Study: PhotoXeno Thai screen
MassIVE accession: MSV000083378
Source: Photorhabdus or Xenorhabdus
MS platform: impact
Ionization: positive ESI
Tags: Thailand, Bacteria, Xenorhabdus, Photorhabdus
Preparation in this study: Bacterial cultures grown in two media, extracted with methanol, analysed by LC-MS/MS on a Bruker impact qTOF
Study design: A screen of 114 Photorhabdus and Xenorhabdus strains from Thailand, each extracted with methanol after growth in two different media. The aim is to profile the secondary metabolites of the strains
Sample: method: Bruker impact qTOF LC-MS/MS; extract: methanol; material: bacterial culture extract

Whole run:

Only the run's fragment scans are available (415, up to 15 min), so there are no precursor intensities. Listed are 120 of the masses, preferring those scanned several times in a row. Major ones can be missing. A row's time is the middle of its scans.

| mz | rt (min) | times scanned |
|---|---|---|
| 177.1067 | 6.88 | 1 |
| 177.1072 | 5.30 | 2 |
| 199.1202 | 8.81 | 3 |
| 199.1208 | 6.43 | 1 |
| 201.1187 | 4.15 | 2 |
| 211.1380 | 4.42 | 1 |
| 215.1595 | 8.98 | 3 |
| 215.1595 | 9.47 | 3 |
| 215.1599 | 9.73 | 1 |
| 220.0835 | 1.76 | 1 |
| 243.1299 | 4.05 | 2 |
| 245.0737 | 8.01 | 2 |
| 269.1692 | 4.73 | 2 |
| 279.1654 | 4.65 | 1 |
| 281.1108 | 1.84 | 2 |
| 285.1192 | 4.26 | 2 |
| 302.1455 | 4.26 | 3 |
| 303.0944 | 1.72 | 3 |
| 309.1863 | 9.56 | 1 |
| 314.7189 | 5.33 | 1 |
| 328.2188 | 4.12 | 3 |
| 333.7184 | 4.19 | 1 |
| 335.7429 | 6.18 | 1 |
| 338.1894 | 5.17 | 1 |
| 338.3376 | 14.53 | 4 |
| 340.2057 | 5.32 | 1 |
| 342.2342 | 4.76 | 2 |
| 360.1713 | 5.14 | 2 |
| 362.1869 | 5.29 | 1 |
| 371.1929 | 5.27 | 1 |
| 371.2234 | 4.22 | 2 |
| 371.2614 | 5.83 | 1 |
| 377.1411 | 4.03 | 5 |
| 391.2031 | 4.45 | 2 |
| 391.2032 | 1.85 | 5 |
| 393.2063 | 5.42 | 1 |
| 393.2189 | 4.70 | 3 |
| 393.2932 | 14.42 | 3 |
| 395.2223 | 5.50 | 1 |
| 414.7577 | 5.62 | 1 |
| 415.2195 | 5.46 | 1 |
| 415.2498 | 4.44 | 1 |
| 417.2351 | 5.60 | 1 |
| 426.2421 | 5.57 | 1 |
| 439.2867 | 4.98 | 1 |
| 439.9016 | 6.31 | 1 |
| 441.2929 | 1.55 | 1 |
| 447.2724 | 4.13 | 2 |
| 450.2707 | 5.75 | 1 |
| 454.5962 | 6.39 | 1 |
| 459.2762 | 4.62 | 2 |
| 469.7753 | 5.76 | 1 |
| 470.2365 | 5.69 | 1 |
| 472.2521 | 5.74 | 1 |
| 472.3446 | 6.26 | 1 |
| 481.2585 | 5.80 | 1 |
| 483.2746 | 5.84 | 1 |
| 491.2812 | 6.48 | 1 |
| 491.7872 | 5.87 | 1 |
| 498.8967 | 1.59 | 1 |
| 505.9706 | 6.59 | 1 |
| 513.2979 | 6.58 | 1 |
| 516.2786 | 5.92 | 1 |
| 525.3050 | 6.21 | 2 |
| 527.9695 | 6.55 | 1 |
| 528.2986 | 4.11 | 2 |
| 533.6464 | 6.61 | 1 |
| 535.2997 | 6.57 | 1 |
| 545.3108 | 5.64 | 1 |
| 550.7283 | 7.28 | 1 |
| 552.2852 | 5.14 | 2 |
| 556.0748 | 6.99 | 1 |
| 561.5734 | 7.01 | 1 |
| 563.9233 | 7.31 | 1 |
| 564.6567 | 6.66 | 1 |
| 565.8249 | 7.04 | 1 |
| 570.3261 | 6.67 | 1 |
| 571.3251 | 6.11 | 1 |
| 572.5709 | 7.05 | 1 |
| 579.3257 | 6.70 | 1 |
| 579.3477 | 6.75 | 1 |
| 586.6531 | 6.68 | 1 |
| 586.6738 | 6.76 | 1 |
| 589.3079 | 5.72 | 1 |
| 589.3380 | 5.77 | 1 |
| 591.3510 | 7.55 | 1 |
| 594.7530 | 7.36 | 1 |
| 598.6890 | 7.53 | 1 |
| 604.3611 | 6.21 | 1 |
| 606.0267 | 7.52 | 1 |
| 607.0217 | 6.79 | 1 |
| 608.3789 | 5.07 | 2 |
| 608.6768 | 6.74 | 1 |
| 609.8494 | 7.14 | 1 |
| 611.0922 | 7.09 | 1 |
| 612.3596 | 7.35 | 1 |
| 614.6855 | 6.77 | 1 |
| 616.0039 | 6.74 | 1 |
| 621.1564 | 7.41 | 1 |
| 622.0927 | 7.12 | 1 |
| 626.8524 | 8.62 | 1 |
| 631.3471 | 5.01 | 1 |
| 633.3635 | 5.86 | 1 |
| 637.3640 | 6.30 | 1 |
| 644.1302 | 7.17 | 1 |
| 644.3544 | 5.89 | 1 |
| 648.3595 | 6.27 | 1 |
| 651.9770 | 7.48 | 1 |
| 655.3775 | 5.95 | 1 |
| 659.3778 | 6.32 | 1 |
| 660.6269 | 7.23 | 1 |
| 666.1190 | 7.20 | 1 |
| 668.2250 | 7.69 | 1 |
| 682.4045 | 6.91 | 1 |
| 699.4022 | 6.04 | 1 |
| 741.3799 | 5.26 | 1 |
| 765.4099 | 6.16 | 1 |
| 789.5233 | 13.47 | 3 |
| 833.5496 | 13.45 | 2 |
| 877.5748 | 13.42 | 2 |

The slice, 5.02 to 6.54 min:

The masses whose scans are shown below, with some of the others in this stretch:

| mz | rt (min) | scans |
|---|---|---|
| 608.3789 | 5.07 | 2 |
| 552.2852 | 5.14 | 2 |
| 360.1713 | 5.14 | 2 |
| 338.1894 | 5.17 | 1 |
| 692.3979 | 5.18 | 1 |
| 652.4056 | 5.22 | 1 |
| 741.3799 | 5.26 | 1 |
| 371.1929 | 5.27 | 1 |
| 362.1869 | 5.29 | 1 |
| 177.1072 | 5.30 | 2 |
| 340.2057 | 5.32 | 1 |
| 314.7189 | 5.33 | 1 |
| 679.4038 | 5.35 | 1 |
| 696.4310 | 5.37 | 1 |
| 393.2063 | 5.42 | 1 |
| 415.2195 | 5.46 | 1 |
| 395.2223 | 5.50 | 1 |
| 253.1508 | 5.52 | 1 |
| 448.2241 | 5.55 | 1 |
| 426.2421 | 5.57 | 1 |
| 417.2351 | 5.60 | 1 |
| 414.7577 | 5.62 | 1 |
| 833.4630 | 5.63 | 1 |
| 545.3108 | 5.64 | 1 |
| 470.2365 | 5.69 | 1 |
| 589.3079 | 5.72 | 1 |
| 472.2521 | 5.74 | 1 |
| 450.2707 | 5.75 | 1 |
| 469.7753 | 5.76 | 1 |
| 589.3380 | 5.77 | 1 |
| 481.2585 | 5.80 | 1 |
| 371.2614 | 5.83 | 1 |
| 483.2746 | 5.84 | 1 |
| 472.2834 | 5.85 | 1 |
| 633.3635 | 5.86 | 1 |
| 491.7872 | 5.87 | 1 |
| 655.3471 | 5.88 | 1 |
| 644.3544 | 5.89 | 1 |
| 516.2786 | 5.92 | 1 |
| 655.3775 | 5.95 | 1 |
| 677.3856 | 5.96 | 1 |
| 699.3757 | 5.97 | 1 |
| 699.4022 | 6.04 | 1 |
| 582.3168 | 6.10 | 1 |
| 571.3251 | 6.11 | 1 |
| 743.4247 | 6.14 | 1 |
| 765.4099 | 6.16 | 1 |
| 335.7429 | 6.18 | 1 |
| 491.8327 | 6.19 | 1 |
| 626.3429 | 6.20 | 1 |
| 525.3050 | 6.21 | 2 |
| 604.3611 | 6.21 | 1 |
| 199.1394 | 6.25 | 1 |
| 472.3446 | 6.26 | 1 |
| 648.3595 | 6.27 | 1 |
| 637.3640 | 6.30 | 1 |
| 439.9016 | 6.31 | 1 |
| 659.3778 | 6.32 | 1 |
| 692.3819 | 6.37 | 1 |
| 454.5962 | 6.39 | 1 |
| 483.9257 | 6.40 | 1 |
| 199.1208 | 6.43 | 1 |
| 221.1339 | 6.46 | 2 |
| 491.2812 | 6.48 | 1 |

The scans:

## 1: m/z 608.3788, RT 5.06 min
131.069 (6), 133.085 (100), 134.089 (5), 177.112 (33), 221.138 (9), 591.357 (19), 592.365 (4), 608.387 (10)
Likely HO-PEG13-OH, OCCOCCOCCOCCOCCOCCOCCOCCOCCOCCOCCOCCOCCO (C26H54O14, [M+NH4]+). (p = 0.90). Likely class: Organooxygen compounds.
Peaks: 591.357 C26H55O14+ loss of NH3 | 608.387 precursor
Structure candidates for C26H54O14 [M+NH4]+, most likely first: HO-PEG13-OH, OCCOCCOCCOCCOCCOCCOCCOCCOCCOCCOCCOCCOCCO (0.90) | not listed (0.10)

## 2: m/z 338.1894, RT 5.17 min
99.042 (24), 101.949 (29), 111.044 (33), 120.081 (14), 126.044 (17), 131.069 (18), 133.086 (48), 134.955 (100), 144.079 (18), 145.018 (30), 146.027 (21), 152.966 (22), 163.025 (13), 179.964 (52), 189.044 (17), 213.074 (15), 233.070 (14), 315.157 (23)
Formula: undetermined. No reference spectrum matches.

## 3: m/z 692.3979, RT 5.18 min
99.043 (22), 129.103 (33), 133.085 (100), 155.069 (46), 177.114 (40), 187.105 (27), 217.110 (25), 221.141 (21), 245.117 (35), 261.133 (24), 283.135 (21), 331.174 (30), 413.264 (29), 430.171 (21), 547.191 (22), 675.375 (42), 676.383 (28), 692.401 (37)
Tentative composition C30H62NO16+. This ion alone may not settle the call. (p = 0.52).
Peaks: 99.043 C5H7O2+ | 155.069 C8H11O3+ | 245.117 C15H17O3+ | 261.133 C12H21O6+ | 283.135 C11H23O8+ | 331.174 C16H27O7+ | 675.375 C30H59O16+ loss of NH3 | 692.401 precursor

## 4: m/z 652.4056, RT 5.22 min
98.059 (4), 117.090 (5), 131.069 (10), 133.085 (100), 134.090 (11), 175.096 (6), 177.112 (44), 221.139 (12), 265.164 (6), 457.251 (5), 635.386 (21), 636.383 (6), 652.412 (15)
[M+NH4]+ of C28H58O15; best candidate, uncertain: HO-PEG14-OH, OCCOCCOCCOCCOCCOCCOCCOCCOCCOCCOCCOCCOCCOCCO. (p = 0.51). Likely class: Organooxygen compounds.
Peaks: 117.090 C6H13O2+ | 635.386 C28H59O15+ loss of NH3 | 636.383 C27H58NO15+ loss of CH4 | 652.412 precursor
Structure candidates for C28H58O15 [M+NH4]+, most likely first: HO-PEG14-OH, OCCOCCOCCOCCOCCOCCOCCOCCOCCOCCOCCOCCOCCOCCO (0.51) | not listed (0.49)

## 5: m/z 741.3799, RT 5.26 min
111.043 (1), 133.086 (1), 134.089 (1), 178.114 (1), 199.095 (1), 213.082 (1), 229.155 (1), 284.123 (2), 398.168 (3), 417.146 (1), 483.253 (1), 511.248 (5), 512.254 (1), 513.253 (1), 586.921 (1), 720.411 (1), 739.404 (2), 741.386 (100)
Formula: undetermined. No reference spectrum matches.

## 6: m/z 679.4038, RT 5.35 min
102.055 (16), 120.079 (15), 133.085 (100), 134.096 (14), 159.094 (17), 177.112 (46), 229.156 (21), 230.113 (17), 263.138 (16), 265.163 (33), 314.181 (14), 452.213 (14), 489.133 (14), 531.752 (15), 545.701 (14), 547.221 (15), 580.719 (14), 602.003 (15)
[M+H]+ of C30H62O16; best candidate, uncertain: HO-PEG15-OH, OCCOCCOCCOCCOCCOCCOCCOCCOCCOCCOCCOCCOCCOCCOCCO. Some main peaks are unassigned, so the spectrum may be mixed.

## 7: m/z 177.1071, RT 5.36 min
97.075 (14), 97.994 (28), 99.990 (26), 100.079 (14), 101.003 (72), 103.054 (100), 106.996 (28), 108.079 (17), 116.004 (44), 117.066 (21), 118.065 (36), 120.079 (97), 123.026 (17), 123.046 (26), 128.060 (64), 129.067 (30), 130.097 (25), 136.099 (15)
Formula: undetermined. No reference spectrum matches.

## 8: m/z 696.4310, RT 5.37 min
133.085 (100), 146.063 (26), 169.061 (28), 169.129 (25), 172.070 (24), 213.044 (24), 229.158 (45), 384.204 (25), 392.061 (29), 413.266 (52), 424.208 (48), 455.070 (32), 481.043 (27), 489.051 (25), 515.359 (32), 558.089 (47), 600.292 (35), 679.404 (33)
Appears at about the same time as scan 6, and together they fit one molecule, C30H62O16, as [M+H]+ there and [M+NH4]+ here. The ion is then C30H66NO16+.

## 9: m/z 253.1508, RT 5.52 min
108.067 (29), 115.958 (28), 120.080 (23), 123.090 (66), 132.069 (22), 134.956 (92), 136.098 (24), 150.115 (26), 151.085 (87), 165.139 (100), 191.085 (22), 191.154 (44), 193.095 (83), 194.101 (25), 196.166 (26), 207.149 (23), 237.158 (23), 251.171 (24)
Small ions: 165.139 C10H17N2+. Formula: undetermined. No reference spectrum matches.

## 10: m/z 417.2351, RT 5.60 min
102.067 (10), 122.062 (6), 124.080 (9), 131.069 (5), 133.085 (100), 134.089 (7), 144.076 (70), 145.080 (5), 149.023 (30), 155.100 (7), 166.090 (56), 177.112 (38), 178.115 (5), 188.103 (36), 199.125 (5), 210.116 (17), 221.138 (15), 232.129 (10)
Ion C23H33N2O5+, likely [M+H]+ of C23H32N2O5; structure open. A better scan would help confirm this. (p = 0.72).
Peaks: 149.023 C8H5O3+

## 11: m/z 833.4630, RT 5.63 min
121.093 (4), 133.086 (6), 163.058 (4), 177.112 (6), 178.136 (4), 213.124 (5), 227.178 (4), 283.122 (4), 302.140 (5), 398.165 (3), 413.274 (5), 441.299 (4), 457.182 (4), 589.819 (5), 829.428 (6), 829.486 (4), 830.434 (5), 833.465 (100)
Appears at about the same time as scan 10, and the two masses fit one molecule, C23H32N2O5, as [M+H]+ there and [2M+H]+ here. So this ion is probably C46H65N4O10+.
Peaks: 227.178 C17H23+ | 833.465 precursor

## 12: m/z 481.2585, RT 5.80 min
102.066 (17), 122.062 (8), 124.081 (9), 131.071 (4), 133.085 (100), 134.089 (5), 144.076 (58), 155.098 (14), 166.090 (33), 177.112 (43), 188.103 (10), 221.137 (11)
Likely decaethylene glycol, OCCOCCOCCOCCOCCOCCOCCOCCOCCOCCO (C20H42O11, [M+Na]+). (p = 0.74).
Structure candidates for C20H42O11 [M+Na]+, most likely first: decaethylene glycol, OCCOCCOCCOCCOCCOCCOCCOCCOCCOCCO (0.74) | not listed (0.26)

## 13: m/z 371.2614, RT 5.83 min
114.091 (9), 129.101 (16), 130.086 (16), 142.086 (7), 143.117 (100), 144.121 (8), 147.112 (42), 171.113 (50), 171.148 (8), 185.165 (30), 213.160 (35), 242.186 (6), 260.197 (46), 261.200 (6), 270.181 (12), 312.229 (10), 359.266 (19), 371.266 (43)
Candidate ion formulas, none certain: C18H35N4O4+, score 0.15. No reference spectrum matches.

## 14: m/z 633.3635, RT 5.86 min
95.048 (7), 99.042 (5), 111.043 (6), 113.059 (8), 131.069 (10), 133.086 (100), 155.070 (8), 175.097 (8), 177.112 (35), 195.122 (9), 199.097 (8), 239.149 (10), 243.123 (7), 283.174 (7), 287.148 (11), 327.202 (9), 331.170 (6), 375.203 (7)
Tentative composition C28H57O15+. A better scan would help confirm this. (p = 0.71).
Peaks: 95.048 C6H7O+ | 99.042 C5H7O2+ | 111.043 C6H7O2+ | 113.059 C6H9O2+ | 155.070 C8H11O3+ | 195.122 C8H19O5+ | 199.097 C10H15O4+ | 239.149 C10H23O6+ | 243.123 C12H19O5+ | 283.174 C12H27O7+ | 287.148 C14H23O6+ | 327.202 C14H31O8+
Structure candidates for C28H56O15 [M+H]+, most likely first: COC(=O)CCOCCOCCOCCOCCOCCOCCOCCOCCOCCOCCOCCOCCO (0.27) | CC(=O)OCCOCCOCCOCCOCCOCCOCCOCCOCCOCCOCCOCCOCCO (0.07) | not listed (0.66)

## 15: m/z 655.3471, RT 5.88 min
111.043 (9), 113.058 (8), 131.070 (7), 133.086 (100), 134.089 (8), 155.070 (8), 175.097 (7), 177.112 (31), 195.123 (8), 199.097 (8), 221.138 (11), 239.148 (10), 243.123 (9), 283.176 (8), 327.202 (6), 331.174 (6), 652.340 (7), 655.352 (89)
Ion C30H55O15+, likely [M+H]+ of C30H54O15; structure open. (p = 0.73).
Peaks: 111.043 C6H7O2+ | 113.058 C6H9O2+ | 155.070 C8H11O3+ | 195.123 C8H19O5+ | 199.097 C10H15O4+ | 239.148 C10H23O6+ | 243.123 C12H19O5+ | 283.176 C12H27O7+ | 327.202 C14H31O8+ | 331.174 C16H27O7+ | 655.352 precursor

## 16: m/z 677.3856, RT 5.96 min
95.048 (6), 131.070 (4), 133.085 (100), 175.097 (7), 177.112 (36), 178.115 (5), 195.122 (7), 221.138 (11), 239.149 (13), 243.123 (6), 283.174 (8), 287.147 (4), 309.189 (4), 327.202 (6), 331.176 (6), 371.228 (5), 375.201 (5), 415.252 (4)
Candidate ion formulas, none certain: C37H57O11+, score 0.23. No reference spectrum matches.

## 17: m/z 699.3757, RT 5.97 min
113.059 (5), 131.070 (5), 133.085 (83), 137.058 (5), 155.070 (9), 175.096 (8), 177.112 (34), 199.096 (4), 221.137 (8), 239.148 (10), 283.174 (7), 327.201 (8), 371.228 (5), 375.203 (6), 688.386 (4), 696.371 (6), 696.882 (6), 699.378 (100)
Candidate ion formulas, none certain: C32H59O16+, score 0.29. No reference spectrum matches.

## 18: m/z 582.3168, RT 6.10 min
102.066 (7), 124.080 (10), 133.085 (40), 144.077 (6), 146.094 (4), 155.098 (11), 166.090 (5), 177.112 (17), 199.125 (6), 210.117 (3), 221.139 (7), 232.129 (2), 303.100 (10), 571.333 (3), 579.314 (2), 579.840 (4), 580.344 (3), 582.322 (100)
Tentative composition C24H53ClNO12+. (p = 0.58).
Peaks: 199.125 C12H20Cl+ | 582.322 precursor
Structure candidates for C24H49ClO12 [M+NH4]+, most likely first: OCCOCCOCCOCCOCCOCCOCCOCCOCCOCCOCCOCCCl (0.50) | not listed (0.50)

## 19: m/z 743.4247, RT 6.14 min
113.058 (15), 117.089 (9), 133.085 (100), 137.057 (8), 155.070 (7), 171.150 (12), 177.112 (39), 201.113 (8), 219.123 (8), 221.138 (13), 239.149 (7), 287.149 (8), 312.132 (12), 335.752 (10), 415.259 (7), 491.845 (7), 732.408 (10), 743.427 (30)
Candidate ion formulas, none certain: C49H59O6+, score 0.15. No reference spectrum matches.

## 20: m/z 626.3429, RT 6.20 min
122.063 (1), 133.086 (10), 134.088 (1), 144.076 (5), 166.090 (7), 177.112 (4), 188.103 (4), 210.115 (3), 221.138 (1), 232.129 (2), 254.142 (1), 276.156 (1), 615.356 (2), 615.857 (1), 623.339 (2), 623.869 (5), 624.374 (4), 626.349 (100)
Tentative composition C30H53NNaO11+. This ion alone may not settle the call. (p = 0.72)

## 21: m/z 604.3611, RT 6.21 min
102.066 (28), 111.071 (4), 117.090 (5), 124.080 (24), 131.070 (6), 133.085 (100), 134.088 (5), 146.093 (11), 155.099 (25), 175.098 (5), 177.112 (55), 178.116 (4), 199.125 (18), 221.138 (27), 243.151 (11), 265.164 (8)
Tentative composition C30H54NO11+. A better scan would help confirm this. (p = 0.78).
Peaks: 117.090 C6H13O2+

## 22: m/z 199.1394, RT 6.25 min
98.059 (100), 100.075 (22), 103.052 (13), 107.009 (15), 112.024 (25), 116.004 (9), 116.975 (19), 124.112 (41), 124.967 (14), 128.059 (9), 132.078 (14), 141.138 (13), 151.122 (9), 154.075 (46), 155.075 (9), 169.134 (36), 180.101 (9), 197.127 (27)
Small ions: 124.112 C8H14N+. Formula: undetermined. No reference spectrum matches.

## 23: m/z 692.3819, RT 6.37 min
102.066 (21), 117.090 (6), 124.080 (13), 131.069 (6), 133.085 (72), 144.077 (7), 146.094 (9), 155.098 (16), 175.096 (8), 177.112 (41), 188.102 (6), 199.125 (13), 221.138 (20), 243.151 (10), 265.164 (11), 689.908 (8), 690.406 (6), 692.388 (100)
Tentative composition C33H58NO14+. A better scan would help confirm this. (p = 0.78).
Peaks: 117.090 C6H13O2+ | 692.388 precursor

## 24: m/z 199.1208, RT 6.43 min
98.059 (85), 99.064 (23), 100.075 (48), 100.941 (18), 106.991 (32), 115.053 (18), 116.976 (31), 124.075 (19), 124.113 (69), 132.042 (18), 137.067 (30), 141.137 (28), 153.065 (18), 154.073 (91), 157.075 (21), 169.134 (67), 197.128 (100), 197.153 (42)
Precursor loses C3H6 to 157.075. Small ions: 124.113 C8H14N+. Formula: undetermined. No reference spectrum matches.

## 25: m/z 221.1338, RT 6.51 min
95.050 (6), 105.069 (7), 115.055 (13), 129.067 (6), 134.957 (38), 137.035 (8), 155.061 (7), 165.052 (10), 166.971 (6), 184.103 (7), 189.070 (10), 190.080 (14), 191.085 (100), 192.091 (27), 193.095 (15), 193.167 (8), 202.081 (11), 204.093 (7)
Formula: undetermined. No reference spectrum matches.

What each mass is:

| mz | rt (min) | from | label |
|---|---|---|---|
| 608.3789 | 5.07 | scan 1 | likely HO-PEG13-OH, C26H54O14 [M+NH4]+, usually a lab contaminant |
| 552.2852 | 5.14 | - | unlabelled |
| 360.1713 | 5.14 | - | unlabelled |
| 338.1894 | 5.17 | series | likely a PEG-type polymer or detergent, one of a series with steps of C2H4O |
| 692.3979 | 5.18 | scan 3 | tentatively C30H62NO16+ |
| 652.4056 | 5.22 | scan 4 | tentatively HO-PEG14-OH, C28H58O15 [M+NH4]+, usually a lab contaminant |
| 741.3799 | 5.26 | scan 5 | unlabelled |
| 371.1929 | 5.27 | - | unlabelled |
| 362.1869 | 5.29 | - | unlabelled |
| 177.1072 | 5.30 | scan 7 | unlabelled |
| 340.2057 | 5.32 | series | likely a PEG-type polymer or detergent, one of a series with steps of C2H4O |
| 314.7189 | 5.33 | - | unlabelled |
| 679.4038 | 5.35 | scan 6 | tentatively HO-PEG15-OH, C30H62O16 [M+H]+ (the spectrum may be mixed), usually a lab contaminant |
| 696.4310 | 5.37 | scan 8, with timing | probably [M+NH4]+ of the molecule that gives 679.4038 (tentatively HO-PEG15-OH), usually a lab contaminant |
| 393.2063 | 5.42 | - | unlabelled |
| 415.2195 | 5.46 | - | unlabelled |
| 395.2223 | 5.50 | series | likely a PEG-type polymer or detergent, one of a series with steps of C2H4O |
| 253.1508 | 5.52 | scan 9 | unlabelled |
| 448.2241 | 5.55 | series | likely a PEG-type polymer or detergent, one of a series with steps of C2H4O |
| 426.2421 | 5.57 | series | likely a PEG-type polymer or detergent, one of a series with steps of C2H4O |
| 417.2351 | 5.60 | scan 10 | probably C23H32N2O5 [M+H]+ |
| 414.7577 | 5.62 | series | likely a PEG-type polymer or detergent, one of a series with steps of C2H4O |
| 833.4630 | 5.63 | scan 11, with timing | probably [2M+H]+ of the molecule that gives 417.2351 (C23H32N2O5) |
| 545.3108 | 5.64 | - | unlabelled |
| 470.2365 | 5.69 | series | likely a PEG-type polymer or detergent, one of a series with steps of C2H4O |
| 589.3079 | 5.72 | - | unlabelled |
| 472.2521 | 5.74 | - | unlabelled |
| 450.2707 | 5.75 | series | likely a PEG-type polymer or detergent, one of a series with steps of C2H4O |
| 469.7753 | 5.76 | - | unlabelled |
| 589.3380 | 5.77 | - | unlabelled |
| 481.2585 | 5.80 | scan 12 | likely decaethylene glycol, C20H42O11 [M+Na]+, usually a lab contaminant |
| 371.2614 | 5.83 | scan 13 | unlabelled |
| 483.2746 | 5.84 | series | likely a PEG-type polymer or detergent, one of a series with steps of C2H4O |
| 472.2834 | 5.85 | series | likely a PEG-type polymer or detergent, one of a series with steps of C2H4O |
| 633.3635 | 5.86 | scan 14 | tentatively C28H57O15+ |
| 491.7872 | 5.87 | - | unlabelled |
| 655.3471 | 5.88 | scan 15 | probably C30H54O15 [M+H]+ |
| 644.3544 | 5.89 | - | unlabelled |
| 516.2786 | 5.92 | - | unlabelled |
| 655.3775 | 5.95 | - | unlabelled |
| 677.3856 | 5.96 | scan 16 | unlabelled |
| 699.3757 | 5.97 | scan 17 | unlabelled |
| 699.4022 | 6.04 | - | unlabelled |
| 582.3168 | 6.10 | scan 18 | tentatively C24H53ClNO12+ |
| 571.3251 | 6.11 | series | likely a PEG-type polymer or detergent, one of a series with steps of C2H4O |
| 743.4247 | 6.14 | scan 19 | unlabelled |
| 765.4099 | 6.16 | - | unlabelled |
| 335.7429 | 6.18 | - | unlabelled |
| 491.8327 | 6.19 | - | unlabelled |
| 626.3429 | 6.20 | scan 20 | tentatively C30H53NNaO11+ |
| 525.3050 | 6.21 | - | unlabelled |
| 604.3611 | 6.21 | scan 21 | tentatively C30H54NO11+, in a PEG-type series, so probably a contaminant |
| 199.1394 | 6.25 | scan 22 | unlabelled |
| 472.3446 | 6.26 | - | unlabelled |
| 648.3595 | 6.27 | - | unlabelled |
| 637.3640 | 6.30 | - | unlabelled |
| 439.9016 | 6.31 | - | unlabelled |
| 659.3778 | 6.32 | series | likely a PEG-type polymer or detergent, one of a series with steps of C2H4O |
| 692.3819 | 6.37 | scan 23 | tentatively C33H58NO14+ |
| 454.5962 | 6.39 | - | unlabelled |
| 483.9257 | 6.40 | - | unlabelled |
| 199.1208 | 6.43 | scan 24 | unlabelled |
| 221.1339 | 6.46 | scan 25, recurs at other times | unlabelled (perhaps background, or a peak's tail) |
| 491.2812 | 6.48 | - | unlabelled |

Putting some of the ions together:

- At 5.35 min, 2 masses probably come from one molecule, tentatively HO-PEG15-OH (C30H62O16), usually a lab contaminant: 679.4038 [M+H]+ and 696.4310 [M+NH4]+.
- At 5.60 min, 2 masses probably come from one molecule, C23H32N2O5: 417.2351 [M+H]+ and 833.4630 [2M+H]+.